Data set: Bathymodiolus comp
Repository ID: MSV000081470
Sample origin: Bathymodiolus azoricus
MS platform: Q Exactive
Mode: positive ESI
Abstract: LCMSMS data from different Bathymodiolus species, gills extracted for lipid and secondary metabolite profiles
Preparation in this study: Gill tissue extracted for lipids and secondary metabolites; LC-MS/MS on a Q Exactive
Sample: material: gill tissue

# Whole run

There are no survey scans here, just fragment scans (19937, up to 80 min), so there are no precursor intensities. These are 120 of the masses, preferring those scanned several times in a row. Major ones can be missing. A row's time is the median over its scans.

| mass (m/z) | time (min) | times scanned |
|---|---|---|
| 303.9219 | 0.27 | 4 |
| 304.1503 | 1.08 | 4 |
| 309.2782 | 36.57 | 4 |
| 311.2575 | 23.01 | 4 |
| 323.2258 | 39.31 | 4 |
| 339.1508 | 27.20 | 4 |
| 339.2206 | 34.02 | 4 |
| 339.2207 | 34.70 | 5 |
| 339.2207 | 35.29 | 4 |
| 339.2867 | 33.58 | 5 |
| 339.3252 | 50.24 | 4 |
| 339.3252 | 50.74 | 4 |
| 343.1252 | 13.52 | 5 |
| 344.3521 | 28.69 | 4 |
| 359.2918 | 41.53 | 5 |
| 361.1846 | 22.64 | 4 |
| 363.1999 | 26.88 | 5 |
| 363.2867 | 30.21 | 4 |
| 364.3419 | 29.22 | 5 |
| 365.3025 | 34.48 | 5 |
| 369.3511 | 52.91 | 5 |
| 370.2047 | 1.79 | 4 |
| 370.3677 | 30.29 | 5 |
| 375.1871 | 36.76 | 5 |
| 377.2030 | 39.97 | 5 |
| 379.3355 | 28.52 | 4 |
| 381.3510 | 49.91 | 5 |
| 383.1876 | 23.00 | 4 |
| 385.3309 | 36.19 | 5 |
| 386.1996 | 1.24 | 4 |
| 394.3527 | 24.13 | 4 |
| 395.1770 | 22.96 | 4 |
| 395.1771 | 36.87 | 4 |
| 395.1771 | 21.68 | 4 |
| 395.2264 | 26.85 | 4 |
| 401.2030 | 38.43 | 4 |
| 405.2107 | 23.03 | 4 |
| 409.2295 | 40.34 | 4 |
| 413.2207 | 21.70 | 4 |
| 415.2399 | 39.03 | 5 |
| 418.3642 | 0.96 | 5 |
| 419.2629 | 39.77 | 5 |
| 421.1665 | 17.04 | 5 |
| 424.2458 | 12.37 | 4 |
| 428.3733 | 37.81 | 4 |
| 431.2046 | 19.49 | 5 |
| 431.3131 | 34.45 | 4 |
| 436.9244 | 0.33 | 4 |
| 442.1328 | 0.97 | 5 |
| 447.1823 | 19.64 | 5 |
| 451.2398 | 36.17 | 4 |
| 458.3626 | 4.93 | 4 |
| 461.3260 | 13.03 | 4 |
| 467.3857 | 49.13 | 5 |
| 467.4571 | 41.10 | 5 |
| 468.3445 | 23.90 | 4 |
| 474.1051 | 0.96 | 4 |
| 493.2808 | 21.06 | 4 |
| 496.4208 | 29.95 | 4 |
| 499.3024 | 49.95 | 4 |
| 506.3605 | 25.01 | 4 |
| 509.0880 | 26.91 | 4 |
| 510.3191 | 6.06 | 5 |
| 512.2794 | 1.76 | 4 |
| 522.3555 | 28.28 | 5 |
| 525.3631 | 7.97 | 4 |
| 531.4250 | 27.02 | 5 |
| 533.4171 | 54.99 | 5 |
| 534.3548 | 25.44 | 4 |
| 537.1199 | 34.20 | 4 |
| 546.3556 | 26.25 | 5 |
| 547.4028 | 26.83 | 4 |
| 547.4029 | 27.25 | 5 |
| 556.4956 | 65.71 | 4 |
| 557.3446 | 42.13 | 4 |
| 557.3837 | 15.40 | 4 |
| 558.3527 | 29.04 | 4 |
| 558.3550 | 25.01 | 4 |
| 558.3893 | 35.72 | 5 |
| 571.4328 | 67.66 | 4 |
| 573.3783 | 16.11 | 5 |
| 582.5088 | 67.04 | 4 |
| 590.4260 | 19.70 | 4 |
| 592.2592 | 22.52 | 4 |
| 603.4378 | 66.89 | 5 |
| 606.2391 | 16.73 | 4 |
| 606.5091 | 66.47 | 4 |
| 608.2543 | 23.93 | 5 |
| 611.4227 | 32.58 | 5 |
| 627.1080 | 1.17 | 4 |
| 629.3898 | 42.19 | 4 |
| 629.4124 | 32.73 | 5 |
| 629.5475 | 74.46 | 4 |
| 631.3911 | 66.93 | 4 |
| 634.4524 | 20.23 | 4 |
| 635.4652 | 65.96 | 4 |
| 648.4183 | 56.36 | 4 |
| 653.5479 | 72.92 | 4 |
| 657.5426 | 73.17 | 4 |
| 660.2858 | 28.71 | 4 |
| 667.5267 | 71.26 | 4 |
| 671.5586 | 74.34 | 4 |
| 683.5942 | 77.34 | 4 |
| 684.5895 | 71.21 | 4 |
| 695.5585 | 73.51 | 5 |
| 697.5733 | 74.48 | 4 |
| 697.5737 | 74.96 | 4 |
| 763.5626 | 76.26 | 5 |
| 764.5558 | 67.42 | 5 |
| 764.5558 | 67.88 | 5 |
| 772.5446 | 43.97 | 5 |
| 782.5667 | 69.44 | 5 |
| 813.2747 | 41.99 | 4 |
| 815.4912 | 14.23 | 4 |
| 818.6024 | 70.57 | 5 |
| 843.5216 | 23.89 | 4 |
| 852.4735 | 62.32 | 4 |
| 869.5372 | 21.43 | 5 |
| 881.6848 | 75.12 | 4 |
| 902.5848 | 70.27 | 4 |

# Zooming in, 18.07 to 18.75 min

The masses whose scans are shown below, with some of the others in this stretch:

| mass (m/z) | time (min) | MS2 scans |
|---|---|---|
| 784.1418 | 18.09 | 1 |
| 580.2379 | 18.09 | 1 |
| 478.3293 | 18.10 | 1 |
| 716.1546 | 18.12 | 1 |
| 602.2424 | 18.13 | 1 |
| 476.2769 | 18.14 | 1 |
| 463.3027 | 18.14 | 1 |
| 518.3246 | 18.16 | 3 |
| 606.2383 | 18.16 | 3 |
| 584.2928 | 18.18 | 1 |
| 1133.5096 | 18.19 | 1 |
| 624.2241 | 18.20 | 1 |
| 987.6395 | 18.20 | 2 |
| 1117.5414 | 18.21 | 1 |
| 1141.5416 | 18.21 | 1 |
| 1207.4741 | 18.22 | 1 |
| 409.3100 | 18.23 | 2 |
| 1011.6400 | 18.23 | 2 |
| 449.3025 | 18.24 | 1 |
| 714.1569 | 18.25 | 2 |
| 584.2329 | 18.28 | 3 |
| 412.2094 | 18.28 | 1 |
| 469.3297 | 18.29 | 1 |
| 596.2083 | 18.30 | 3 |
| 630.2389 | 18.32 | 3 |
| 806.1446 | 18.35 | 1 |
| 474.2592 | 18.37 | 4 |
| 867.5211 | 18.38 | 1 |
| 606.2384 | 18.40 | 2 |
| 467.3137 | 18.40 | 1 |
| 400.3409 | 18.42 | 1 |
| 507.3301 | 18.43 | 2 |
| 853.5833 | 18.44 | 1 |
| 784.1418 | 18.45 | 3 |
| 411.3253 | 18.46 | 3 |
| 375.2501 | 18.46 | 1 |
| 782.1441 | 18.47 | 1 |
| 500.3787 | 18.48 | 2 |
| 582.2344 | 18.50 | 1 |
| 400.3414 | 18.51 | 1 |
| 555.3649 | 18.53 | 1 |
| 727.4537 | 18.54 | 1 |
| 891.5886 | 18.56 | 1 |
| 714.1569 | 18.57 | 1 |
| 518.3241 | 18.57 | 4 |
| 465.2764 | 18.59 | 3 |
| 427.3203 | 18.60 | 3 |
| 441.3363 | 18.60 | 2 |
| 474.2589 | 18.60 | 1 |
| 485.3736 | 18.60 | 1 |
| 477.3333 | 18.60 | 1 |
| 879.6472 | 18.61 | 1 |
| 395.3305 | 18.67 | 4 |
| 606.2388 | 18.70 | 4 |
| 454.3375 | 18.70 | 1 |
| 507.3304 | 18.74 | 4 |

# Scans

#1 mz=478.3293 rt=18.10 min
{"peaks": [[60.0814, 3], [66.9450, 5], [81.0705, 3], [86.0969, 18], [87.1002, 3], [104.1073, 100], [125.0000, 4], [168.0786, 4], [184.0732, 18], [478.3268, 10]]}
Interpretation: Probably LPC O-16:2, C24H48NO6P, as [M+H]+. Estimated probability 0.78.

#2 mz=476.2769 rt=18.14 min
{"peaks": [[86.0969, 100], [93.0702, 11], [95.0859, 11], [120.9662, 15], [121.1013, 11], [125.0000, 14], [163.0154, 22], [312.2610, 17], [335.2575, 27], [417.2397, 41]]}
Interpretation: Ion formula probably C23H43NO7P+. Estimated probability 0.54.

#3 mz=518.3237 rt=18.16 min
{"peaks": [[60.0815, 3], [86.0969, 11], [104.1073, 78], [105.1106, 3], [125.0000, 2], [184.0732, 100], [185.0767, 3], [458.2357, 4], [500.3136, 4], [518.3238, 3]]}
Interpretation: Fragments are those of a lysophosphatidylcholine. Mass fits LPC 18:3, C26H48NO7P, as [M+H]+.

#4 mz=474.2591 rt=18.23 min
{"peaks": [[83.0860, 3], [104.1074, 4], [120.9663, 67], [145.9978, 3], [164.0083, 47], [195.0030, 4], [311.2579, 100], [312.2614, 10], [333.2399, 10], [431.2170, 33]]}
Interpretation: Peaks explained: 431.2170 C19H37NaO7P+, 333.2399 C19H34NaO3+, 311.2579 C19H35O3+, 164.0083 C2H8NNaO4P+. C21H42NNaO7P+; most likely C21H42NO7P as [M+Na]+. No structure assigned. Estimated probability 1.00. Class: Glycerophospholipids.

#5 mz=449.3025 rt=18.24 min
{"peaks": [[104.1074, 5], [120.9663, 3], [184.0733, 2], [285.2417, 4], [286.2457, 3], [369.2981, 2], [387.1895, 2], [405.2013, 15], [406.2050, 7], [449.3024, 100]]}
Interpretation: By mass alone: 104.1074 C5H14NO+. Commonly read as 104.1074 (choline), though other structures fit.

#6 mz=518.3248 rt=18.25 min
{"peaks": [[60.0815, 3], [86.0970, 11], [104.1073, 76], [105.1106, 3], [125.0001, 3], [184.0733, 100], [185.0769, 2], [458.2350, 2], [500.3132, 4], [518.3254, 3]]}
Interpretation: lysophosphatidylcholine; LPC 18:3; C26H48NO7P; [M+H]+.

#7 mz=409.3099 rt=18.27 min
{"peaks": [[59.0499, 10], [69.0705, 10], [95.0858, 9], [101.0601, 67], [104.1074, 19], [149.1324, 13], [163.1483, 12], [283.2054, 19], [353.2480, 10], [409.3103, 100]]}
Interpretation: Fragment formulas: 283.2054 C20H27O+, 163.1483 C12H19+, 149.1324 C11H17+, 101.0601 C5H9O2+, 69.0705 C5H9+, 59.0499 C3H7O+. Ion formula probably C28H41O2+. Estimated probability 0.59.

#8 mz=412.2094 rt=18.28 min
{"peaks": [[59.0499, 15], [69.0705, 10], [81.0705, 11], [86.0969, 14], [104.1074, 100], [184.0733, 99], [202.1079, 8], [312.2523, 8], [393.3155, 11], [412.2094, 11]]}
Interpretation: Fragment formulas: 184.0733 C5H15NO4P+, 104.1074 C5H14NO+, 59.0499 C3H7O+. C17H35NO8P+; most likely C17H34NO8P as [M+H]+. No structure assigned. Estimated probability 0.89. Class: Glycerophospholipids.

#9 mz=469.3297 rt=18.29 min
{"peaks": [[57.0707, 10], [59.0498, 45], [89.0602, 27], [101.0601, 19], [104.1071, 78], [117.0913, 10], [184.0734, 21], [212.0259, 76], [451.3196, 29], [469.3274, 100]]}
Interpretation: Mass differences fit H2O to 451.3196. Tentative formulas, best first: C22H49N2O6S+ 0.81. If right, neutral C22H48N2O6S, [M+H]+. If C22H49N2O6S+: fragment formulas: 104.1071 C5H14NO+, 59.0498 C3H7O+.

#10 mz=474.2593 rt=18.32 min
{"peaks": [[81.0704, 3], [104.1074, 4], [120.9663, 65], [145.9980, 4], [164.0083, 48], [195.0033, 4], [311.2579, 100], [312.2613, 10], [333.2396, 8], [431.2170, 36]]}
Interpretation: Fragment formulas: 431.2170 C19H37NaO7P+, 311.2579 C19H35O3+, 164.0083 C2H8NNaO4P+, 104.1074 C5H14NO+. C21H42NNaO7P+; most likely C21H42NO7P as [M+Na]+. No structure assigned. Estimated probability 1.00. Class: Glycerophospholipids.

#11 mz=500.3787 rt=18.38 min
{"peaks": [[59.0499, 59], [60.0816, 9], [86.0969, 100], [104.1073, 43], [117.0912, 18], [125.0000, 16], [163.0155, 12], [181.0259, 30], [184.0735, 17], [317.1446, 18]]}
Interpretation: Ion formula probably C24H54NO9+. Estimated probability 0.79.

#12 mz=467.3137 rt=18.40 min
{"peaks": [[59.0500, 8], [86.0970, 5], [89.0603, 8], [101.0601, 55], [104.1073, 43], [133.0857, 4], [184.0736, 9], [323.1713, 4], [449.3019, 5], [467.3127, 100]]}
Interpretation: By mass alone: 104.1073 C5H14NO+, 101.0601 C5H9O2+, 89.0603 C4H9O2+, 86.0970 C5H12N+. Commonly read as 104.1073 (choline), though other structures fit.

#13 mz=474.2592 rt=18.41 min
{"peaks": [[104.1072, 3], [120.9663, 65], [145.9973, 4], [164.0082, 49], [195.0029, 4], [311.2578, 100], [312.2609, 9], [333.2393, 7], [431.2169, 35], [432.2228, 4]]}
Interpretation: C21H42NNaO7P+; most likely C21H42NO7P as [M+Na]+. No structure assigned. Estimated probability 1.00. Class: Glycerophospholipids.

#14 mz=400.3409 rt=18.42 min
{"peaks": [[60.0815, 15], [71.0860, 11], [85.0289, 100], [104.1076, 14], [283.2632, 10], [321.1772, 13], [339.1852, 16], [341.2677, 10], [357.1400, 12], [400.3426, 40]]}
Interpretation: acylcarnitine; CAR 16:0; C23H45NO4; [M+H]+.

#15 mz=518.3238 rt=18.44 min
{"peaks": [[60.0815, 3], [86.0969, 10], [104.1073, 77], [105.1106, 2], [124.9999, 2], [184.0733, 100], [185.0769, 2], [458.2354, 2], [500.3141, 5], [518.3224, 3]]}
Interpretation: Fragments are those of a lysophosphatidylcholine. Mass fits LPC 18:3, C26H48NO7P, as [M+H]+.

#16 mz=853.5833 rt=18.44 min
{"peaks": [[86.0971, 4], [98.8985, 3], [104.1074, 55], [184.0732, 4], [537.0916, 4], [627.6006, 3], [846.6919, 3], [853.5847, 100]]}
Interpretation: Ion formula probably C42H86NaO15+. This ion alone may not settle the call.

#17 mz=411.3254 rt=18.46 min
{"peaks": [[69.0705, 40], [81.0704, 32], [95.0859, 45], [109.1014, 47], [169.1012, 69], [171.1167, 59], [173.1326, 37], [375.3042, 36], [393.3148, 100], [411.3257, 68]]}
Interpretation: Composition C28H43O2+; not identified further. Estimated probability 0.99.

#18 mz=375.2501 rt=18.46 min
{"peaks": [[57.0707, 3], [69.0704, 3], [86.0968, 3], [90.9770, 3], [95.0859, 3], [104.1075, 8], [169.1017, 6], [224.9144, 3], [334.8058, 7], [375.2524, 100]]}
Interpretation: By mass alone: 169.1017 C13H13+, 104.1075 C5H14NO+, 95.0859 C7H11+, 86.0968 C5H12N+, 69.0704 C5H9+. Commonly read as 104.1075 (choline), though other structures fit.

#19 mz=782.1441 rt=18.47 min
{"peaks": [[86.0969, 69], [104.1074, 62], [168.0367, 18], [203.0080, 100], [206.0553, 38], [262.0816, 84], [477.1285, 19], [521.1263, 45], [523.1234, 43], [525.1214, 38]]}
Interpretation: By mass alone: 104.1074 C5H14NO+, 86.0969 C5H12N+. Commonly read as 104.1074 (choline), though other structures fit.

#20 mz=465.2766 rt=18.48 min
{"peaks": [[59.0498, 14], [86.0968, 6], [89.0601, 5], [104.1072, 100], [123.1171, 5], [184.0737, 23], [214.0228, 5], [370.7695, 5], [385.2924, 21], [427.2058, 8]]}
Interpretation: Composition C28H42KO3+; not identified further. This ion alone may not settle the call.

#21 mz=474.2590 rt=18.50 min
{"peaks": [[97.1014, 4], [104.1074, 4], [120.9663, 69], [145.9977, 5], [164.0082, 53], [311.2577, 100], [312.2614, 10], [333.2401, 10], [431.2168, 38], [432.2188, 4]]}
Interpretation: C21H42NNaO7P+; most likely C21H42NO7P as [M+Na]+. No structure assigned. Estimated probability 1.00. Class: Glycerophospholipids.

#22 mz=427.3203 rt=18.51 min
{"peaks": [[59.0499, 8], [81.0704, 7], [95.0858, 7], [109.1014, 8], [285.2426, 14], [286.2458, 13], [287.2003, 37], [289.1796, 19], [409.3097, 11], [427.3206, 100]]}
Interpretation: Composition C28H43O3+; not identified further. Estimated probability 0.99.

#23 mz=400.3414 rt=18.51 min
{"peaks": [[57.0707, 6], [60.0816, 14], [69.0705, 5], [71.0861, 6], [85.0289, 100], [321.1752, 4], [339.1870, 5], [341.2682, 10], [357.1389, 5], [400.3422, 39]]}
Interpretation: Peaks explained: 85.0289 C4H5O2+, 71.0861 C5H11+, 60.0816 C3H10N+. Lipid: CAR 16:0 (C23H45NO4, [M+H]+). Branching and the place of the chain on the backbone are not determined.

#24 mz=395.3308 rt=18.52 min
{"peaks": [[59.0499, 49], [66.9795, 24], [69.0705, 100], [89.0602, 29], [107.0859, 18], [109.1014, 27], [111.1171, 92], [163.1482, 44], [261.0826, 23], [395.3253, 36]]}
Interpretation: Ion formula probably C28H43O+. Estimated probability 0.90.

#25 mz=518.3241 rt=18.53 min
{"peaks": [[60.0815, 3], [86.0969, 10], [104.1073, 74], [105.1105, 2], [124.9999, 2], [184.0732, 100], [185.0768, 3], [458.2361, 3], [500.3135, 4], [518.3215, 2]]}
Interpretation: [M+H]+ of LPC 18:3, C26H48NO7P (rule-based lipid annotation). Double-bond position and branching are not determined.

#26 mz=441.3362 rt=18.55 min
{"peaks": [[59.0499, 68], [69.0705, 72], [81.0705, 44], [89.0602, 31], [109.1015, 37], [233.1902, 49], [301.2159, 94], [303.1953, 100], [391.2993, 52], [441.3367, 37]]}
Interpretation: Fragments: 303.1953 C19H27O3+, 301.2159 C20H29O2+. Composition C29H45O3+; not identified further. Estimated probability 0.97. Class: Steroids and steroid derivatives.

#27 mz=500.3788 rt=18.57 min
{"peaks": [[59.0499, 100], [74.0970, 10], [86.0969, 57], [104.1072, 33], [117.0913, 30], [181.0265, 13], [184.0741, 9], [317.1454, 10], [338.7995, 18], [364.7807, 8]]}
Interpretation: Fragments: 117.0913 C6H13O2+, 59.0499 C3H7O+. Composition C24H54NO9+; not identified further. Estimated probability 0.94. Class: Organooxygen compounds.

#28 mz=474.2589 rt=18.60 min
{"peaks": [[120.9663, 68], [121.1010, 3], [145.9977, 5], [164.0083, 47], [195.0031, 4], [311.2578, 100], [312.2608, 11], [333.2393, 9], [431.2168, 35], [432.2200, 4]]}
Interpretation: C21H42NNaO7P+; most likely C21H42NO7P as [M+Na]+. No structure assigned. Estimated probability 1.00. Class: Glycerophospholipids.

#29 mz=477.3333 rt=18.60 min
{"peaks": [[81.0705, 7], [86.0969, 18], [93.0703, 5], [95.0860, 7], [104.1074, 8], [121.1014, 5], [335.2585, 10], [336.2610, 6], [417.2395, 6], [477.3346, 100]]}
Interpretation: By mass alone: 104.1074 C5H14NO+, 95.0860 C7H11+, 93.0703 C7H9+, 86.0969 C5H12N+, 81.0705 C6H9+. Commonly read as 104.1074 (choline), though other structures fit.

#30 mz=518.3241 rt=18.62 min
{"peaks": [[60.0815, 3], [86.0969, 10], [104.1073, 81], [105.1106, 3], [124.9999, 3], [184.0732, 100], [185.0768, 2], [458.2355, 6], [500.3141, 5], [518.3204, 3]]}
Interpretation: lysophosphatidylcholine; LPC 18:3; C26H48NO7P; [M+H]+.

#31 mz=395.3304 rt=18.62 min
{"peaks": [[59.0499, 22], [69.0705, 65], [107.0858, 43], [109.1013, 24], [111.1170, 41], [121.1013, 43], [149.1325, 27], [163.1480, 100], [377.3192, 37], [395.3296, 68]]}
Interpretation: Composition C28H43O+; not identified further. Estimated probability 0.95.

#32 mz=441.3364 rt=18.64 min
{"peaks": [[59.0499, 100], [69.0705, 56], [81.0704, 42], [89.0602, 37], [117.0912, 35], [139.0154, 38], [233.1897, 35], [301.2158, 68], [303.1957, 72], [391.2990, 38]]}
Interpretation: Composition C29H45O3+; not identified further. Estimated probability 0.97. Class: Steroids and steroid derivatives.

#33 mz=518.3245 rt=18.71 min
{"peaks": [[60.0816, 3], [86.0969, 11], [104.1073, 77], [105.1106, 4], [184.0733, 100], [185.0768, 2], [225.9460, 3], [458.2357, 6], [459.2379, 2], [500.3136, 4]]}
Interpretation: Fragments are those of a lysophosphatidylcholine. Mass fits LPC 18:3, C26H48NO7P, as [M+H]+.

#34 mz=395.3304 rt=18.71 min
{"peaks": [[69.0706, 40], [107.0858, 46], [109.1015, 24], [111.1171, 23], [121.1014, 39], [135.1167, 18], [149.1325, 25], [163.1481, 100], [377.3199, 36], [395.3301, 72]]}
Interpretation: Composition C28H43O+; not identified further. Estimated probability 0.95.

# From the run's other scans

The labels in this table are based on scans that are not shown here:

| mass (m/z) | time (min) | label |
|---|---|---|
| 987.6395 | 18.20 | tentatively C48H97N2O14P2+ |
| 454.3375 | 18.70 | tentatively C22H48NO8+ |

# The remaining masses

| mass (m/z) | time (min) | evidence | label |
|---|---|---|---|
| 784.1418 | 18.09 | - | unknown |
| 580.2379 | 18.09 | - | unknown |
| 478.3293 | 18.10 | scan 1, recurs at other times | likely LPC O-16:2, C24H48NO6P [M+H]+ (perhaps background, or a peak's tail) |
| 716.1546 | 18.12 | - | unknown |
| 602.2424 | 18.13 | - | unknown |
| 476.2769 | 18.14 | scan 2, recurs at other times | tentatively C23H43NO7P+ (perhaps background, or a peak's tail) |
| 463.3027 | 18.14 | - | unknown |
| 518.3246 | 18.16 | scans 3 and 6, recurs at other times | LPC 18:3, C26H48NO7P [M+H]+ (perhaps background, or a peak's tail) |
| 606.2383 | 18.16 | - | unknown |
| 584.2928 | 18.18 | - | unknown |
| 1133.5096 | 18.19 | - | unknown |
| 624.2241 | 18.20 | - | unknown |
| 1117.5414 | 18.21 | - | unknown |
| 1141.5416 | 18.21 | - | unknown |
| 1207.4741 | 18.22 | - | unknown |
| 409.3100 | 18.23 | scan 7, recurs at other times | tentatively C28H41O2+ (perhaps background, or a peak's tail) |
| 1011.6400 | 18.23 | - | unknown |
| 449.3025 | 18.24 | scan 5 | unknown |
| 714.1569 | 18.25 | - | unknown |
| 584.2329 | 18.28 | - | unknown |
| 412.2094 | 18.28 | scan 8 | probably C17H34NO8P [M+H]+ |
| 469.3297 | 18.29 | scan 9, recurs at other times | unknown (perhaps background, or a peak's tail) |
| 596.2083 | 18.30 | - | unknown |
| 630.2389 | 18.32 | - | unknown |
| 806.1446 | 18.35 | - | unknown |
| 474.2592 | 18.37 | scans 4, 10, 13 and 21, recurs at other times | probably C21H42NO7P [M+Na]+ (perhaps background, or a peak's tail) |
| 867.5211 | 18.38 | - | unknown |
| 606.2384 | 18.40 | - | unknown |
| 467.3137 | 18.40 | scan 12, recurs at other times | unknown (perhaps background, or a peak's tail) |
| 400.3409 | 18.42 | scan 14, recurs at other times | CAR 16:0, C23H45NO4 [M+H]+ (perhaps background, or a peak's tail) |
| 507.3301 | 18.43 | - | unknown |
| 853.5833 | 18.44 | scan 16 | tentatively C42H86NaO15+ |
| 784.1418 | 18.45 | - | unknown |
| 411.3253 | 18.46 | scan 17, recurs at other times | C28H43O2+ (perhaps background, or a peak's tail) |
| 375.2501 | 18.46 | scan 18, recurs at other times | unknown (perhaps background, or a peak's tail) |
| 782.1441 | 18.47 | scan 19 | unknown |
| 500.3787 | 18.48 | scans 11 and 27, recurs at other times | tentatively C24H54NO9+ (perhaps background, or a peak's tail) |
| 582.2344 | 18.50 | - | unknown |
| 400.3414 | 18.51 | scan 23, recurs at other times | CAR 16:0, C23H45NO4 [M+H]+ (perhaps background, or a peak's tail) |
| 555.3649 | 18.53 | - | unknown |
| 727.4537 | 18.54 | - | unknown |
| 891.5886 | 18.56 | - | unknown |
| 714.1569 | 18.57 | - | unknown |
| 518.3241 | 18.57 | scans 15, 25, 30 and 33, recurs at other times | LPC 18:3, C26H48NO7P [M+H]+ (perhaps background, or a peak's tail) |
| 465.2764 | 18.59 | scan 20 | probably C28H42KO3+ |
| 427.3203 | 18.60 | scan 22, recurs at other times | C28H43O3+ (perhaps background, or a peak's tail) |
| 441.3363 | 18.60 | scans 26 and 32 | C29H45O3+ |
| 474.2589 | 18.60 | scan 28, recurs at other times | probably C21H42NO7P [M+Na]+ (perhaps background, or a peak's tail) |
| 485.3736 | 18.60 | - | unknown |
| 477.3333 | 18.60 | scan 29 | unknown |
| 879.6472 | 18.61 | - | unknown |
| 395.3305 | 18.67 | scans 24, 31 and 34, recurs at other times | tentatively C28H43O+ (perhaps background, or a peak's tail) |
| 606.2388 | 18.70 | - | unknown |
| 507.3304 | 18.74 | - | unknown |